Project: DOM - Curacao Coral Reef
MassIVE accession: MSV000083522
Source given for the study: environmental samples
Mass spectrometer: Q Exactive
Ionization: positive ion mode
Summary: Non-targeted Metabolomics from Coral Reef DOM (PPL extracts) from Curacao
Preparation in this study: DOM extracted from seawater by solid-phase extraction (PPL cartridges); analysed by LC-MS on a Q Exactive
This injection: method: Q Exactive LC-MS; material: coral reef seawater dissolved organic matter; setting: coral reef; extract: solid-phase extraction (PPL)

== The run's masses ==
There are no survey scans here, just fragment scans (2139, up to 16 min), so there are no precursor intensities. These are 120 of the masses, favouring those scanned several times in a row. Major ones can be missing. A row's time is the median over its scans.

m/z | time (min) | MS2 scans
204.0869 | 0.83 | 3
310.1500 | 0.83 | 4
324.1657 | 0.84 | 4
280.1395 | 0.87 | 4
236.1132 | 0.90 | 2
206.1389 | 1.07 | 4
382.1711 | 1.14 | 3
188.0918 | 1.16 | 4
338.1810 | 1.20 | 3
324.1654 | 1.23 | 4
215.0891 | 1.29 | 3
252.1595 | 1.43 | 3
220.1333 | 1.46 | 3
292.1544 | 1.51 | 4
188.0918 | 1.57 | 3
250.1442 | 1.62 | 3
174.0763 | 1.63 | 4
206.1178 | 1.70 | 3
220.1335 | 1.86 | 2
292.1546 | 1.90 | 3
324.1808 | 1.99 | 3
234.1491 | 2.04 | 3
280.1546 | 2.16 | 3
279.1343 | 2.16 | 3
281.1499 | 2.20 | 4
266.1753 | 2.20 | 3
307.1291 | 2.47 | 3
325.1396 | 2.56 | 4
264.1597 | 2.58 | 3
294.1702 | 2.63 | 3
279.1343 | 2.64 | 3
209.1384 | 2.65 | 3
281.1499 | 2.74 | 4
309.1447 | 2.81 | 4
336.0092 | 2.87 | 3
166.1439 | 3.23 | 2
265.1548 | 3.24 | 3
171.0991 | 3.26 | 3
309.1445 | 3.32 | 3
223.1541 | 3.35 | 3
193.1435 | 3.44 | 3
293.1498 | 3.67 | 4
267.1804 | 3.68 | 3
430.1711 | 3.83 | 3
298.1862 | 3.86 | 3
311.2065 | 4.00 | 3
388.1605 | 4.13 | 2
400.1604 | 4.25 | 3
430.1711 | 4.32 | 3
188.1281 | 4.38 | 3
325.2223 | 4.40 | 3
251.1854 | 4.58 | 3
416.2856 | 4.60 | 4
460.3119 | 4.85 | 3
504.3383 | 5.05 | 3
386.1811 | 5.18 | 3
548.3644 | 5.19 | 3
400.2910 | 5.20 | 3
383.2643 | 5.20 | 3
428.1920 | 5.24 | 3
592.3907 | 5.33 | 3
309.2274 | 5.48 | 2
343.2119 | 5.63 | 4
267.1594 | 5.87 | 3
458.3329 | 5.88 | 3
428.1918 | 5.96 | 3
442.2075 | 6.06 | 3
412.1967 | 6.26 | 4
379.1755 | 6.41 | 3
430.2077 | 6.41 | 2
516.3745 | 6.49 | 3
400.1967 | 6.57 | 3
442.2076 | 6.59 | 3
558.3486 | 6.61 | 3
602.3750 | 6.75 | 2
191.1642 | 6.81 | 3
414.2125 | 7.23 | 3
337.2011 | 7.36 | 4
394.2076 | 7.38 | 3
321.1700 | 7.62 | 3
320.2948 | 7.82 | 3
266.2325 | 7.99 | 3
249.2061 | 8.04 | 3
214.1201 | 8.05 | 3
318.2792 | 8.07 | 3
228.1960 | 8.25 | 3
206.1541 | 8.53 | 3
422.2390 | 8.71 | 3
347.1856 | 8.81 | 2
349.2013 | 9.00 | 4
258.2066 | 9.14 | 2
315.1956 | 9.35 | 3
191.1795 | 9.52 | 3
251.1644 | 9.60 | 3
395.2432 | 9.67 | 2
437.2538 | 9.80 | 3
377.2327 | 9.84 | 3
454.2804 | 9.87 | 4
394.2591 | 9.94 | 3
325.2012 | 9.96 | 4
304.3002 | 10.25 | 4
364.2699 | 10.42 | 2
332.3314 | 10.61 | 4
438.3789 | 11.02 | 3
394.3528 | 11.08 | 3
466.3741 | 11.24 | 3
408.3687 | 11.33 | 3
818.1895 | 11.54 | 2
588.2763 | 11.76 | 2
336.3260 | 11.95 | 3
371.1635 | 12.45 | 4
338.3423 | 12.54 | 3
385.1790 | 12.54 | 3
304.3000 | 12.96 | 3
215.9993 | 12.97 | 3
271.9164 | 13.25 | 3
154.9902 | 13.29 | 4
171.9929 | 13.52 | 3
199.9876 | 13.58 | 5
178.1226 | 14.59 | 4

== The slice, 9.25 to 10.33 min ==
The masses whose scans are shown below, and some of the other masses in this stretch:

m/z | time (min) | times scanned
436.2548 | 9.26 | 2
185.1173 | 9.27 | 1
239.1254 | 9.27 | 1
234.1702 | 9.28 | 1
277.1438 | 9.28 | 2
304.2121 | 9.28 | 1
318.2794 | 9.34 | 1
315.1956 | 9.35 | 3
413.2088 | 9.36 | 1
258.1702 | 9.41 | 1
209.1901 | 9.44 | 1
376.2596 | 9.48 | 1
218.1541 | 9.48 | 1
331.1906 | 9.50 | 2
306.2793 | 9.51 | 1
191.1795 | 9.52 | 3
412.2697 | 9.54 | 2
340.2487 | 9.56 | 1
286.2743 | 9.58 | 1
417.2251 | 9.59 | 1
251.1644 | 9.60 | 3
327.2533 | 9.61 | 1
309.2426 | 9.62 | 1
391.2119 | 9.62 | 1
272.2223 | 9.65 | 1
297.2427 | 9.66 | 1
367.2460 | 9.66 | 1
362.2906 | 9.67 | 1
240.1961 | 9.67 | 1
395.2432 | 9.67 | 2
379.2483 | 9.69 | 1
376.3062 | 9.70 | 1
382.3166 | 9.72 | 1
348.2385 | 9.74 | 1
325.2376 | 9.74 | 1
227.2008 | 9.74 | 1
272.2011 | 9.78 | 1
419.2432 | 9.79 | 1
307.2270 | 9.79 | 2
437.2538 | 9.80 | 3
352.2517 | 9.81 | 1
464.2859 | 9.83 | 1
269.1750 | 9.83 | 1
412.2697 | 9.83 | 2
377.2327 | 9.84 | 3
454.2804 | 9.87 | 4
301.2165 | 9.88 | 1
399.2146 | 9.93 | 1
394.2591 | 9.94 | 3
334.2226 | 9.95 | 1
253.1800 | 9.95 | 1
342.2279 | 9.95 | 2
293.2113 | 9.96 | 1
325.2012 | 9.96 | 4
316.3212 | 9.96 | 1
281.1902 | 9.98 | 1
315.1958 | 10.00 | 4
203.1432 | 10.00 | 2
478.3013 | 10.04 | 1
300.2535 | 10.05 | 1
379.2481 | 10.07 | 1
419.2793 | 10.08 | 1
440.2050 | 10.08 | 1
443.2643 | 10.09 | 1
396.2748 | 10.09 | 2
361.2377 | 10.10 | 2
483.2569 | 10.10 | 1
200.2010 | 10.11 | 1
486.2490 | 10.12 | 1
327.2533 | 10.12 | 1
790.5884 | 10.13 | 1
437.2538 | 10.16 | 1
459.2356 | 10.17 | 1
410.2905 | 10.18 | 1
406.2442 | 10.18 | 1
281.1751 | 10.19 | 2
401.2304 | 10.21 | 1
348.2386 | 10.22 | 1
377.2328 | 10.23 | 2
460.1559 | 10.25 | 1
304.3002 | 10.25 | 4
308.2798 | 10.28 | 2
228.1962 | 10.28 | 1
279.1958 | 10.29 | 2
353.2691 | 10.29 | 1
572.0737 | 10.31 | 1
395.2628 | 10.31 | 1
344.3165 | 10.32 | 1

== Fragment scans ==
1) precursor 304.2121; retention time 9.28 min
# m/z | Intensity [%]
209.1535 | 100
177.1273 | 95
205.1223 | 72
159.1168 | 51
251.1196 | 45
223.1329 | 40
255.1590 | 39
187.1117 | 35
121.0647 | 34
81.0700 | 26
C15H30NO5+; most likely C15H26O5 as [M+NH4]+. No structure assigned. Estimated probability 0.94.
Annotated peaks: 81.0700 C6H9+; 121.0647 C8H9O+; 159.1168 C12H15+; 177.1273 C12H17O+; 187.1117 C13H15O+; 205.1223 C13H17O2+; 209.1535 C13H21O2+; 223.1329 C13H19O3+; 255.1590 C14H23O4+

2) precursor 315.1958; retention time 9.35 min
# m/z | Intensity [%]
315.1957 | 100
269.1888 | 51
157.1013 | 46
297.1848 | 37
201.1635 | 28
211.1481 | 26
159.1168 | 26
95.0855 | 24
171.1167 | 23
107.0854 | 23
The ion is C20H27O3+. Estimated probability 1.00.
Annotated peaks: 95.0855 C7H11+; 107.0854 C8H11+; 157.1013 C12H13+; 159.1168 C12H15+; 171.1167 C13H15+; 201.1635 C15H21+; 211.1481 C16H19+; 297.1848 C20H25O2+; 315.1957 C20H27O3+ (precursor)

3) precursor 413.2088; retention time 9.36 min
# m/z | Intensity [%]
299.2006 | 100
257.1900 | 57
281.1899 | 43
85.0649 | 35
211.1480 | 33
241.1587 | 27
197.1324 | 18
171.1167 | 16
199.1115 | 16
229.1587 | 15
Tentative formulas, best first: C21H34O6P+, score 0.72; C23H29N2O5+, score 0.21. The first would be C21H33O6P as [M+H]+. Assuming C21H34O6P+: fragment formulas: 299.2006 C20H27O2+, 281.1899 C20H25O+, 257.1900 C18H25O+, 241.1587 C17H21O+, 229.1587 C16H21O+, 211.1480 C16H19+, 199.1115 C14H15O+, 197.1324 C15H17+, 171.1167 C13H15+, 85.0649 C5H9O+.

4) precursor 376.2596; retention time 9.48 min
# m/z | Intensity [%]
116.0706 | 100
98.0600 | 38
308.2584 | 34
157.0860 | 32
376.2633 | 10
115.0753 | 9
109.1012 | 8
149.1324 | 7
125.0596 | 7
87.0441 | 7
Best ion formula, uncertain: C21H34N3O3+. Estimated probability 0.72.
Annotated peaks: 87.0441 C4H7O2+; 98.0600 C5H8NO+; 109.1012 C8H13+; 115.0753 C6H11O2+; 116.0706 C5H10NO2+; 125.0596 C7H9O2+; 149.1324 C11H17+; 157.0860 C8H13O3+; 308.2584 C19H34NO2+; 376.2633 C21H34N3O3+ (precursor)

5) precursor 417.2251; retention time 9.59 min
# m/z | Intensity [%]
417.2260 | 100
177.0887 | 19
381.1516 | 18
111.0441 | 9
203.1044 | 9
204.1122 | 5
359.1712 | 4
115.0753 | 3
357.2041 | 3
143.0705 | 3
C22H34NaO6+; most likely C22H34O6 as [M+Na]+. No structure assigned. Estimated probability 0.90.
Annotated peaks: 111.0441 C6H7O2+; 115.0753 C6H11O2+; 143.0705 C7H11O3+; 177.0887 C9H14NaO2+; 203.1044 C11H16NaO2+; 357.2041 C20H30NaO4+; 417.2260 C22H34NaO6+ (precursor)

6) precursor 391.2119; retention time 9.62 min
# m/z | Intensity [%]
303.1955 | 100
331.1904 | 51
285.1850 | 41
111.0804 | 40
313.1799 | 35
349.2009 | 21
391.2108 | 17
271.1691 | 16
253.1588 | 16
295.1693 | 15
The ion is C22H31O6+. Estimated probability 1.00.
Annotated peaks: 111.0804 C7H11O+; 253.1588 C18H21O+; 271.1691 C18H23O2+; 285.1850 C19H25O2+; 295.1693 C20H23O2+; 303.1955 C19H27O3+; 313.1799 C20H25O3+; 331.1904 C20H27O4+; 349.2009 C20H29O5+; 391.2108 C22H31O6+ (precursor)

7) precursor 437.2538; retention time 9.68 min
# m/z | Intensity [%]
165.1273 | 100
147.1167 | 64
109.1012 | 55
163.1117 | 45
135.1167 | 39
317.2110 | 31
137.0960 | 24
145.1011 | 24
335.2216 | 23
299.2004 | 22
The ion is C24H37O7+. Estimated probability 0.98.
Annotated peaks: 109.1012 C8H13+; 135.1167 C10H15+; 137.0960 C9H13O+; 145.1011 C11H13+; 147.1167 C11H15+; 163.1117 C11H15O+; 165.1273 C11H17O+; 299.2004 C20H27O2+; 317.2110 C20H29O3+; 335.2216 C20H31O4+

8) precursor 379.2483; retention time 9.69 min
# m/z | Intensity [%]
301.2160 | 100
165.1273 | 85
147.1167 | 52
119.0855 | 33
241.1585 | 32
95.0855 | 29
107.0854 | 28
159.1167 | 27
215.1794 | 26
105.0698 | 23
C22H35O5+; most likely C22H34O5 as [M+H]+. No structure assigned. Estimated probability 0.90.
Annotated peaks: 95.0855 C7H11+; 105.0698 C8H9+; 107.0854 C8H11+; 119.0855 C9H11+; 147.1167 C11H15+; 159.1167 C12H15+; 165.1273 C11H17O+; 215.1794 C16H23+; 301.2160 C20H29O2+

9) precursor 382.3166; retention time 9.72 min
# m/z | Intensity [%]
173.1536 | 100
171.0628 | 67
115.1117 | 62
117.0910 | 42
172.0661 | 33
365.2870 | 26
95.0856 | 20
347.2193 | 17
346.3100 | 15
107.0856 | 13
C19H44NO6+; most likely C19H40O6 as [M+NH4]+. No structure assigned. Estimated probability 0.91. Likely class: Organooxygen compounds.
Annotated peaks: 95.0856 C7H11+; 107.0856 C8H11+; 115.1117 C7H15O+; 117.0910 C6H13O2+; 173.1536 C10H21O2+

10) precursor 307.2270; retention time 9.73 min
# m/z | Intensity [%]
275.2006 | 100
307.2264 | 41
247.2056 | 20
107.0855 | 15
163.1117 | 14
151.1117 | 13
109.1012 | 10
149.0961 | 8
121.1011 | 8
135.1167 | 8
The ion is C19H31O3+. Estimated probability 1.00.
Annotated peaks: 107.0855 C8H11+; 109.1012 C8H13+; 121.1011 C9H13+; 135.1167 C10H15+; 149.0961 C10H13O+; 151.1117 C10H15O+; 163.1117 C11H15O+; 247.2056 C17H27O+; 275.2006 C18H27O2+; 307.2264 C19H31O3+ (precursor)

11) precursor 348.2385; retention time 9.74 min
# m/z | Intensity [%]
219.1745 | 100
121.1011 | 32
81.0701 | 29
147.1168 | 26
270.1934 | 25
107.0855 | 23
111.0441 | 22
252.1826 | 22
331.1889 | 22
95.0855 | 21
C17H34NO6+; most likely C17H30O6 as [M+NH4]+. No structure assigned. Estimated probability 0.91. Likely class: Fatty Acyls. This scan alone may not settle the call.
Annotated peaks: 81.0701 C6H9+; 95.0855 C7H11+; 107.0855 C8H11+; 111.0441 C6H7O2+; 121.1011 C9H13+; 147.1168 C11H15+; 219.1745 C15H23O+

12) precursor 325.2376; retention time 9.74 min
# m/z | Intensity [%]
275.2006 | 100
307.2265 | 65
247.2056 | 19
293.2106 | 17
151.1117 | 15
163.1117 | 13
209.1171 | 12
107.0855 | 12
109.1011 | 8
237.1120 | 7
C19H33O4+; most likely C19H32O4 as [M+H]+. No structure assigned. Estimated probability 0.94.
Annotated peaks: 107.0855 C8H11+; 109.1011 C8H13+; 151.1117 C10H15O+; 163.1117 C11H15O+; 209.1171 C12H17O3+; 247.2056 C17H27O+; 275.2006 C18H27O2+; 293.2106 C18H29O3+; 307.2265 C19H31O3+

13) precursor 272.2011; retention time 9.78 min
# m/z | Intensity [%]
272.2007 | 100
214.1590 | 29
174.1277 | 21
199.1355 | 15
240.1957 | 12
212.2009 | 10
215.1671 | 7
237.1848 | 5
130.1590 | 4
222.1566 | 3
The ion is C18H26NO+. Estimated probability 0.95.
Annotated peaks: 130.1590 C8H20N+; 174.1277 C12H16N+; 199.1355 C14H17N+•; 214.1590 C15H20N+; 215.1671 C15H21N+•; 272.2007 C18H26NO+ (precursor)

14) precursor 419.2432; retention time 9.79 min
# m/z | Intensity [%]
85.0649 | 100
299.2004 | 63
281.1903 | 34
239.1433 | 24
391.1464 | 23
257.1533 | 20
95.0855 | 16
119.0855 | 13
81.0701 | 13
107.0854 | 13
The ion is C24H35O6+. Estimated probability 1.00.
Annotated peaks: 81.0701 C6H9+; 85.0649 C5H9O+; 95.0855 C7H11+; 107.0854 C8H11+; 119.0855 C9H11+; 239.1433 C17H19O+; 257.1533 C17H21O2+; 281.1903 C20H25O+; 299.2004 C20H27O2+

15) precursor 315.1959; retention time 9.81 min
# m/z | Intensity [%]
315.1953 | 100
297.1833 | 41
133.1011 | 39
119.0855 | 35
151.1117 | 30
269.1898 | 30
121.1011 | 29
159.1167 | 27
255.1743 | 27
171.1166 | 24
The ion is C20H27O3+. Estimated probability 1.00.
Annotated peaks: 119.0855 C9H11+; 121.1011 C9H13+; 133.1011 C10H13+; 151.1117 C10H15O+; 159.1167 C12H15+; 171.1166 C13H15+; 255.1743 C18H23O+; 269.1898 C19H25O+; 315.1953 C20H27O3+ (precursor)

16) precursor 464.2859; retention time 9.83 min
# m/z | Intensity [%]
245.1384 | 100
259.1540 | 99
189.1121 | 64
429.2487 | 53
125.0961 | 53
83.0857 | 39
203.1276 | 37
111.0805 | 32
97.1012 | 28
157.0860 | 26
C22H42NO9+; most likely C22H38O9 as [M+NH4]+. No structure assigned. Estimated probability 0.97.
Annotated peaks: 83.0857 C6H11+; 97.1012 C7H13+; 111.0805 C7H11O+; 125.0961 C8H13O+; 157.0860 C8H13O3+; 189.1121 C9H17O4+; 203.1276 C10H19O4+; 245.1384 C12H21O5+; 259.1540 C13H23O5+; 429.2487 C22H37O8+
Candidates for C22H38O9 [M+NH4]+, with the chance of each: COC(=O)CCCCCCCC(=O)OCC(O)COC(=O)CCCCCCCC(=O)O (in silico) 5%; COC(=O)CCCCCCCC(=O)OC(CO)COC(=O)CCCCCCCC(=O)O (in silico) 4%; COC(=O)CCCCCCCC(=O)OCC(CO)OC(=O)CCCCCCCC(=O)O (in silico) 4%; other 87%

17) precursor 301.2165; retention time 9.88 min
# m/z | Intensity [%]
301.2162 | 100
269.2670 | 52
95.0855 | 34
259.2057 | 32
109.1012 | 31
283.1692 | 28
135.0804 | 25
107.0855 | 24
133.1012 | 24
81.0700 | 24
The ion is C20H29O2+. Estimated probability 1.00.
Annotated peaks: 81.0700 C6H9+; 95.0855 C7H11+; 107.0855 C8H11+; 109.1012 C8H13+; 133.1012 C10H13+; 135.0804 C9H11O+; 259.2057 C18H27O+; 301.2162 C20H29O2+ (precursor)

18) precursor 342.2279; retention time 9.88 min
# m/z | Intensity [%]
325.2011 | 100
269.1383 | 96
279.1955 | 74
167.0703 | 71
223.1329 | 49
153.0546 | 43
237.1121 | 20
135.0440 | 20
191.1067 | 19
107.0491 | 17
C18H32NO5+; most likely C18H28O5 as [M+NH4]+. No structure assigned. Estimated probability 0.96.
Annotated peaks: 107.0491 C7H7O+; 135.0440 C8H7O2+; 153.0546 C8H9O3+; 167.0703 C9H11O3+; 223.1329 C13H19O3+; 269.1383 C14H21O5+; 279.1955 C17H27O3+; 325.2011 C18H29O5+

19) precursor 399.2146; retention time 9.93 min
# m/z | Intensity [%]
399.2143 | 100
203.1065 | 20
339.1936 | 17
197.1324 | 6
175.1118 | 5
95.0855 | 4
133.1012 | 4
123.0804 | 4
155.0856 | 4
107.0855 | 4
C22H32NaO5+; most likely C22H32O5 as [M+Na]+. No structure assigned. Estimated probability 0.98.
Annotated peaks: 95.0855 C7H11+; 107.0855 C8H11+; 123.0804 C8H11O+; 133.1012 C10H13+; 155.0856 C12H11+; 175.1118 C12H15O+; 197.1324 C15H17+; 203.1065 C13H15O2+; 339.1936 C20H28NaO3+; 399.2143 C22H32NaO5+ (precursor)

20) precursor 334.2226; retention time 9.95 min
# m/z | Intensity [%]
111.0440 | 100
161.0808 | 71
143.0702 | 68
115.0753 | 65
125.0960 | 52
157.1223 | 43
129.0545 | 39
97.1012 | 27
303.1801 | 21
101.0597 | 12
The ion is C16H32NO6+. Estimated probability 1.00. Likely class: Fatty Acyls.
Annotated peaks: 97.1012 C7H13+; 101.0597 C5H9O2+; 111.0440 C6H7O2+; 115.0753 C6H11O2+; 125.0960 C8H13O+; 129.0545 C6H9O3+; 143.0702 C7H11O3+; 157.1223 C9H17O2+; 161.0808 C7H13O4+; 303.1801 C15H27O6+

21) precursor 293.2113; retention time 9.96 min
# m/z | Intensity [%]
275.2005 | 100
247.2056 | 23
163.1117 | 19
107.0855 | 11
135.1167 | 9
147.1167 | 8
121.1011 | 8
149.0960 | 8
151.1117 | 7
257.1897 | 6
The ion is C18H29O3+. Estimated probability 1.00.
Annotated peaks: 107.0855 C8H11+; 121.1011 C9H13+; 135.1167 C10H15+; 147.1167 C11H15+; 149.0960 C10H13O+; 151.1117 C10H15O+; 163.1117 C11H15O+; 247.2056 C17H27O+; 257.1897 C18H25O+; 275.2005 C18H27O2+

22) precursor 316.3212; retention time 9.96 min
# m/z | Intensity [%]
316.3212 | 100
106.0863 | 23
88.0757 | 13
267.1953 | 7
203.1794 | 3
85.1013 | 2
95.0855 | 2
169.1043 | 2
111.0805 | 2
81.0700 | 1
The ion is C19H42NO2+. Estimated probability 1.00. Likely class: Fatty Acyls.
Annotated peaks: 81.0700 C6H9+; 85.1013 C6H13+; 95.0855 C7H11+; 111.0805 C7H11O+; 316.3212 C19H42NO2+ (precursor)

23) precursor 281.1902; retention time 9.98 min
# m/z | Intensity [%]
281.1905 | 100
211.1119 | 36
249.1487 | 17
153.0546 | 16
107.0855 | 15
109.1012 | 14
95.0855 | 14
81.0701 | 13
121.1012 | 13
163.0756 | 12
The ion is C20H25O+. Estimated probability 1.00.
Annotated peaks: 81.0701 C6H9+; 95.0855 C7H11+; 107.0855 C8H11+; 109.1012 C8H13+; 121.1012 C9H13+; 211.1119 C15H15O+; 281.1905 C20H25O+ (precursor)

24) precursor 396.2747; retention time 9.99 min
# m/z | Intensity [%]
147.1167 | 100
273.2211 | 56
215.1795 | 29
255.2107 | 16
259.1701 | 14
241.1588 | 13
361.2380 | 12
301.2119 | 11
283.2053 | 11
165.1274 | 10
C22H38NO5+; most likely C22H34O5 as [M+NH4]+. No structure assigned. Estimated probability 0.98.
Annotated peaks: 147.1167 C11H15+; 165.1274 C11H17O+; 215.1795 C16H23+; 255.2107 C19H27+; 273.2211 C19H29O+; 283.2053 C20H27O+; 361.2380 C22H33O4+

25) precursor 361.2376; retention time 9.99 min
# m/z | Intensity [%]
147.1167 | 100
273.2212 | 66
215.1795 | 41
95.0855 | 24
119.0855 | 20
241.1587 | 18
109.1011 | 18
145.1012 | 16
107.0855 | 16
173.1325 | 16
Appears at about the same time as scan 24, and the two masses fit one molecule, C22H34O5, as [M+NH4]+ there and [M+H-H2O]+ here. That would make the ion C22H33O4+.
Annotated peaks: 95.0855 C7H11+; 107.0855 C8H11+; 109.1011 C8H13+; 119.0855 C9H11+; 145.1012 C11H13+; 147.1167 C11H15+; 173.1325 C13H17+; 215.1795 C16H23+; 241.1587 C17H21O+; 273.2212 C19H29O+

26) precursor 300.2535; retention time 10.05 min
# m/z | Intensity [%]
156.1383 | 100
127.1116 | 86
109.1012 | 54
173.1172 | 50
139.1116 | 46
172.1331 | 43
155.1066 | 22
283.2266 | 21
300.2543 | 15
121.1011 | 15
The ion is C17H34NO3+. Estimated probability 0.99.
Annotated peaks: 109.1012 C8H13+; 121.1011 C9H13+; 127.1116 C8H15O+; 139.1116 C9H15O+; 155.1066 C9H15O2+; 156.1383 C9H18NO+; 172.1331 C9H18NO2+; 173.1172 C9H17O3+; 283.2266 C17H31O3+; 300.2543 C17H34NO3+ (precursor)

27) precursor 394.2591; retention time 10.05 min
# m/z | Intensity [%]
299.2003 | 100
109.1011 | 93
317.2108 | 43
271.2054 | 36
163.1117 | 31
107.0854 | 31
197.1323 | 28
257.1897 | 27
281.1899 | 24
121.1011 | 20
Appears at about the same time as scan 19, and together they fit one molecule, C22H32O5, as [M+Na]+ there and [M+NH4]+ here. The ion is then C22H36NO5+.
Annotated peaks: 107.0854 C8H11+; 109.1011 C8H13+; 121.1011 C9H13+; 163.1117 C11H15O+; 197.1323 C15H17+; 257.1897 C18H25O+; 271.2054 C19H27O+; 281.1899 C20H25O+; 299.2003 C20H27O2+; 317.2108 C20H29O3+

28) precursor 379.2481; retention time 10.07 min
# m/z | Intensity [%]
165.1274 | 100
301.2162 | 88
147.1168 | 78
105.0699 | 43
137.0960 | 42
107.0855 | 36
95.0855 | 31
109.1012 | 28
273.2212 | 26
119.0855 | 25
Comes out with scan 24, and the two masses fit one molecule, C22H34O5, as [M+NH4]+ there and [M+H]+ here. So this ion is probably C22H35O5+.
Annotated peaks: 95.0855 C7H11+; 105.0699 C8H9+; 107.0855 C8H11+; 109.1012 C8H13+; 119.0855 C9H11+; 137.0960 C9H13O+; 147.1168 C11H15+; 165.1274 C11H17O+; 273.2212 C19H29O+; 301.2162 C20H29O2+

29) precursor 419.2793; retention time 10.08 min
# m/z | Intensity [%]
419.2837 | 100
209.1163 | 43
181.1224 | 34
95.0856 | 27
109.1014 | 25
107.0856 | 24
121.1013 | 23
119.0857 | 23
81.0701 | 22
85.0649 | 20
Low-mass fragments fit 121.1013 C9H13+, 119.0857 C9H11+, 109.1014 C8H13+, 107.0856 C8H11+, 95.0856 C7H11+, 85.0649 C5H9O+, 81.0701 C6H9+.

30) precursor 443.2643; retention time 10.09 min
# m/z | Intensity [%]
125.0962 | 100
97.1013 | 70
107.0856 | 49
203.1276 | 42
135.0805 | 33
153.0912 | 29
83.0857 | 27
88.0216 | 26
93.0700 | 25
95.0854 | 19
C23H39O8+; most likely C23H38O8 as [M+H]+. No structure assigned. Estimated probability 0.82.
Annotated peaks: 83.0857 C6H11+; 93.0700 C7H9+; 95.0854 C7H11+; 97.1013 C7H13+; 107.0856 C8H11+; 125.0962 C8H13O+; 135.0805 C9H11O+; 153.0912 C9H13O2+; 203.1276 C10H19O4+

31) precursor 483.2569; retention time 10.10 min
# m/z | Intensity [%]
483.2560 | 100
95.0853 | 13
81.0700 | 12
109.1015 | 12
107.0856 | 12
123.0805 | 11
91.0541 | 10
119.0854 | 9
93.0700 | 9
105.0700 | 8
C23H40NaO9+; most likely C23H40O9 as [M+Na]+. No structure assigned. This scan alone may not settle the call. Estimated probability 0.87.
Annotated peaks: 81.0700 C6H9+; 91.0541 C7H7+; 93.0700 C7H9+; 95.0853 C7H11+; 105.0700 C8H9+; 107.0856 C8H11+; 109.1015 C8H13+; 119.0854 C9H11+; 123.0805 C8H11O+; 483.2560 C23H40NaO9+ (precursor)

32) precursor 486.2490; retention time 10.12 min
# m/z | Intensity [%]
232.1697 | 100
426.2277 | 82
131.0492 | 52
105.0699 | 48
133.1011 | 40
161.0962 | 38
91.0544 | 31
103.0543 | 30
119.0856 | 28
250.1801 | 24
The ion is C27H36NO7+. Estimated probability 0.98.
Annotated peaks: 91.0544 C7H7+; 103.0543 C8H7+; 105.0699 C8H9+; 119.0856 C9H11+; 131.0492 C9H7O+; 133.1011 C10H13+; 161.0962 C11H13O+; 232.1697 C15H22NO+; 250.1801 C15H24NO2+; 426.2277 C25H32NO5+

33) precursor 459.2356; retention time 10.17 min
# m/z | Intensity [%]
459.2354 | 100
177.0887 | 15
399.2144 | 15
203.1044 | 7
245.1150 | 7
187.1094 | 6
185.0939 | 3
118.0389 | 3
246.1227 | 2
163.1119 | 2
C24H36NaO7+; most likely C24H36O7 as [M+Na]+. No structure assigned. Estimated probability 0.99.
Annotated peaks: 163.1119 C11H15O+; 177.0887 C9H14NaO2+; 185.0939 C11H14NaO+; 187.1094 C11H16NaO+; 203.1044 C11H16NaO2+; 245.1150 C13H18NaO3+; 246.1227 C13H19NaO3+•; 399.2144 C22H32NaO5+; 459.2354 C24H36NaO7+ (precursor)

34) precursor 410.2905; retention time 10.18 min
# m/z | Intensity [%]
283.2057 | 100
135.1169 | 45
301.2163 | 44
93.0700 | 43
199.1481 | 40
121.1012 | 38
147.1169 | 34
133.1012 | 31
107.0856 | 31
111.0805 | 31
C23H40NO5+; most likely C23H36O5 as [M+NH4]+. No structure assigned. Estimated probability 0.96.
Annotated peaks: 93.0700 C7H9+; 107.0856 C8H11+; 111.0805 C7H11O+; 121.1012 C9H13+; 133.1012 C10H13+; 135.1169 C10H15+; 147.1169 C11H15+; 199.1481 C15H19+; 283.2057 C20H27O+; 301.2163 C20H29O2+

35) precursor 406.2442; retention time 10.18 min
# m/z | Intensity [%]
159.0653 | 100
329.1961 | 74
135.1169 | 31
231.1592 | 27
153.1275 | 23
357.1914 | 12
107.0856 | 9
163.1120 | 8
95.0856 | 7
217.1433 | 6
C19H36NO8+; most likely C19H32O8 as [M+NH4]+. No structure assigned. Estimated probability 0.98. Likely class: Glycerolipids.
Annotated peaks: 95.0856 C7H11+; 107.0856 C8H11+; 135.1169 C10H15+; 153.1275 C10H17O+; 159.0653 C7H11O4+; 163.1120 C11H15O+; 217.1433 C11H21O4+; 231.1592 C12H23O4+; 329.1961 C17H29O6+; 357.1914 C18H29O7+

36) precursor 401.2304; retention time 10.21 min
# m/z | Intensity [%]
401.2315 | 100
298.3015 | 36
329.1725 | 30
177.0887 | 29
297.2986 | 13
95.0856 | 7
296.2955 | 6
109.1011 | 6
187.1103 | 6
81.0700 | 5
Best ion formula, uncertain: C22H34NaO5+. Estimated probability 0.81.
Annotated peaks: 81.0700 C6H9+; 95.0856 C7H11+; 109.1011 C8H13+; 177.0887 C9H14NaO2+; 187.1103 C11H16NaO+; 329.1725 C18H26NaO4+; 401.2315 C22H34NaO5+ (precursor)
Candidates for C22H34O5 [M+Na]+, with the chance of each: 1,9-dideoxyforskolin, C=CC1(C)CC(=O)C2C3(C)CCCC(C)(C)C3C(O)C(OC(C)=O)C2(C)O1 10%; other 90%

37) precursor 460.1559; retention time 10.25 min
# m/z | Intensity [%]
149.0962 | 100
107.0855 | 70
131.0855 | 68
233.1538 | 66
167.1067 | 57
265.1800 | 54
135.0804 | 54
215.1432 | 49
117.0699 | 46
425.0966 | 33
Tentative formulas, best first: C18H26N3O11+, score 0.40. Low-mass fragments fit 149.0962 C10H13O+, 135.0804 C9H11O+, 131.0855 C10H11+, 117.0699 C9H9+, 107.0855 C8H11+.

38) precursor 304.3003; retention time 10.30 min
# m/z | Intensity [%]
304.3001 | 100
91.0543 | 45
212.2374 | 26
Benzododecinium, CCCCCCCCCCCC[N+](C)(C)Cc1ccccc1 or a close isomer (C21H38N, [M]+). Estimated probability 0.97. Likely class: Benzene and substituted derivatives.
Annotated peaks: 91.0543 C7H7+; 212.2374 C14H30N+; 304.3001 C21H38N+ (precursor)

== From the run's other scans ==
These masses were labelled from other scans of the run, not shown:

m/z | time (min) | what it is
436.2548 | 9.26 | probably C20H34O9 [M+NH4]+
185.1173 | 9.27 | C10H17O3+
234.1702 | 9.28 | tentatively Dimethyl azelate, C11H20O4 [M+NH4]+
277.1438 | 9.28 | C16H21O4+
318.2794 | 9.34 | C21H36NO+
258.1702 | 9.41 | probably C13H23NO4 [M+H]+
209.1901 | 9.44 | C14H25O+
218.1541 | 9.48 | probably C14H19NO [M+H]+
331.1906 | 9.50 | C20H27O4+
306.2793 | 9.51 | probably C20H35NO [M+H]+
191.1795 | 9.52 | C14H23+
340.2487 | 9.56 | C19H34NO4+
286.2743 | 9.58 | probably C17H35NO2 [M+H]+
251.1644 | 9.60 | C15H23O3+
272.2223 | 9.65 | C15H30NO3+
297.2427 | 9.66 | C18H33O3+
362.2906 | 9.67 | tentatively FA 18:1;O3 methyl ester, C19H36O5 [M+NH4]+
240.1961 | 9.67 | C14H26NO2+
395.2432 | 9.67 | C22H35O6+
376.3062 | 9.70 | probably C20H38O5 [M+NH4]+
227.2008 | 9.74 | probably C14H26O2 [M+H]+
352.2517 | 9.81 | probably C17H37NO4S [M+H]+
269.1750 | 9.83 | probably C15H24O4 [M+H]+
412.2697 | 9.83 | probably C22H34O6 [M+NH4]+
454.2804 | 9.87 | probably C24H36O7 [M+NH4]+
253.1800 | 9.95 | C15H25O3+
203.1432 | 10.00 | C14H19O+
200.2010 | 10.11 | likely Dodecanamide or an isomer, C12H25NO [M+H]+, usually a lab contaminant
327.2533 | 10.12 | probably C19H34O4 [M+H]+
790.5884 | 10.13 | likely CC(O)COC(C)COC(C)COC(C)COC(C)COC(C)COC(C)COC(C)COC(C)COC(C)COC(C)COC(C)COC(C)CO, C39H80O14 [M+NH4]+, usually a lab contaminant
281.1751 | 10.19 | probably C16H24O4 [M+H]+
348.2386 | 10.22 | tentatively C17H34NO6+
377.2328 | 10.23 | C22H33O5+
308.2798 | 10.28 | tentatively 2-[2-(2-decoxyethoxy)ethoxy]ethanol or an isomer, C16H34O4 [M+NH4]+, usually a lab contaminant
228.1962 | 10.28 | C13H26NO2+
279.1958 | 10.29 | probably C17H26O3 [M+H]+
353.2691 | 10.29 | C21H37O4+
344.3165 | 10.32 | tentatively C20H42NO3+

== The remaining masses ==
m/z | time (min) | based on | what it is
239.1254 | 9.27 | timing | probably [M+Na]+ of the molecule that gives 234.1702 (tentatively Dimethyl azelate)
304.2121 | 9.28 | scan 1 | probably C15H26O5 [M+NH4]+
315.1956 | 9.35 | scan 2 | C20H27O3+
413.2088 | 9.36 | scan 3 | no label
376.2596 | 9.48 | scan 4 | tentatively C21H34N3O3+
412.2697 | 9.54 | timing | probably [M+NH4]+ of the molecule that gives 417.2251 (C22H34O6)
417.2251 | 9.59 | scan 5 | probably C22H34O6 [M+Na]+
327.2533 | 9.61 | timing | probably [M+H-H2O]+ of the molecule that gives 362.2906 (tentatively FA 18:1;O3 methyl ester)
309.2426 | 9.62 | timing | probably [M+H-2H2O]+ of the molecule that gives 362.2906 (tentatively FA 18:1;O3 methyl ester)
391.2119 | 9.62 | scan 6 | C22H31O6+
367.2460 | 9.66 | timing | probably [M+Na]+ of the molecule that gives 362.2906 (tentatively FA 18:1;O3 methyl ester)
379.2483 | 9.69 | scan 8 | probably C22H34O5 [M+H]+
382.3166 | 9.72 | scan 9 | probably C19H40O6 [M+NH4]+
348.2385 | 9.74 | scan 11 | probably C17H30O6 [M+NH4]+
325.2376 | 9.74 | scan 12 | probably C19H32O4 [M+H]+
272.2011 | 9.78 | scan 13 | C18H26NO+
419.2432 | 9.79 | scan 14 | C24H35O6+
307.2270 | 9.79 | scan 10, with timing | probably [M+H-H2O]+ of the molecule that gives 325.2376 (C19H32O4)
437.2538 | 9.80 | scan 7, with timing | probably [M+H]+ of the molecule that gives 454.2804 (C24H36O7)
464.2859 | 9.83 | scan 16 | probably C22H38O9 [M+NH4]+
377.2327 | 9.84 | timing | probably [M+H-H2O]+ of the molecule that gives 412.2697 (C22H34O6)
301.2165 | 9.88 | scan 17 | C20H29O2+
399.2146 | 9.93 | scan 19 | probably C22H32O5 [M+Na]+
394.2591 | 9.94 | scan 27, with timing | probably [M+NH4]+ of the molecule that gives 399.2146 (C22H32O5)
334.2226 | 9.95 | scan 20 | C16H32NO6+
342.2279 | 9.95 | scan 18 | probably C18H28O5 [M+NH4]+
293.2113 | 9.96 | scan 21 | C18H29O3+
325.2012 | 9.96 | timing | probably [M+H]+ of the molecule that gives 342.2279 (C18H28O5)
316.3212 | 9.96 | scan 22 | C19H42NO2+
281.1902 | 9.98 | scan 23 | C20H25O+
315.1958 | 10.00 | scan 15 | C20H27O3+
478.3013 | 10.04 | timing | probably [M+NH4]+ of the molecule that gives 483.2569 (C23H40O9)
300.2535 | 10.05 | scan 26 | C17H34NO3+
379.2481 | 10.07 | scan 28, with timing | probably [M+H]+ of the molecule that gives 396.2748 (C22H34O5)
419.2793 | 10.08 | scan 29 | no label
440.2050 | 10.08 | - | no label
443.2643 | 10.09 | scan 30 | probably C23H38O8 [M+H]+
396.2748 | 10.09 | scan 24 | probably C22H34O5 [M+NH4]+
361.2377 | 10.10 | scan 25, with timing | probably [M+H-H2O]+ of the molecule that gives 396.2748 (C22H34O5)
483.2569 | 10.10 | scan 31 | probably C23H40O9 [M+Na]+
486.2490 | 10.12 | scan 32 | C27H36NO7+
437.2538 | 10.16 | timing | probably [M+H]+ of the molecule that gives 459.2356 (C24H36O7)
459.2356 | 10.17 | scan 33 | probably C24H36O7 [M+Na]+
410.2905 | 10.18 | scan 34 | probably C23H36O5 [M+NH4]+
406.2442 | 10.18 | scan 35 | probably C19H32O8 [M+NH4]+
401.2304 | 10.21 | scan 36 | tentatively C22H34NaO5+
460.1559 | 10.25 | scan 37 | no label
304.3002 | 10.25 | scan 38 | Benzododecinium or an isomer, C21H38N [M]+, usually a lab contaminant
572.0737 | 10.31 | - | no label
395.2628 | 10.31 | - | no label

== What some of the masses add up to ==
- At 9.28 min, 2 masses probably come from one molecule, tentatively Dimethyl azelate (C11H20O4): 234.1702 [M+NH4]+ and 239.1254 [M+Na]+.
- At 9.59 min, 2 masses probably come from one molecule, C22H34O6: 417.2251 [M+Na]+ and 412.2697 [M+NH4]+.
- At 9.67 min, 4 masses probably come from one molecule, tentatively FA 18:1;O3 methyl ester (C19H36O5): 362.2906 [M+NH4]+, 367.2460 [M+Na]+, 327.2533 [M+H-H2O]+ and 309.2426 [M+H-2H2O]+.
- At 9.74 min, 2 masses probably come from one molecule, C19H32O4: 325.2376 [M+H]+ and 307.2270 [M+H-H2O]+.
- At 9.83 min, 2 masses probably come from one molecule, C22H34O6: 412.2697 [M+NH4]+ and 377.2327 [M+H-H2O]+.
- At 9.87 min, 2 masses probably come from one molecule, C24H36O7: 454.2804 [M+NH4]+ and 437.2538 [M+H]+.
- At 9.93 min, 2 masses probably come from one molecule, C22H32O5: 399.2146 [M+Na]+ and 394.2591 [M+NH4]+.
- At 9.95 min, 2 masses probably come from one molecule, C18H28O5: 342.2279 [M+NH4]+ and 325.2012 [M+H]+.
- At 10.09 min, 3 masses probably come from one molecule, C22H34O5: 396.2748 [M+NH4]+, 379.2481 [M+H]+ and 361.2377 [M+H-H2O]+.
- At 10.10 min, 2 masses probably come from one molecule, C23H40O9: 483.2569 [M+Na]+ and 478.3013 [M+NH4]+.
- At 10.17 min, 2 masses probably come from one molecule, C24H36O7: 459.2356 [M+Na]+ and 437.2538 [M+H]+.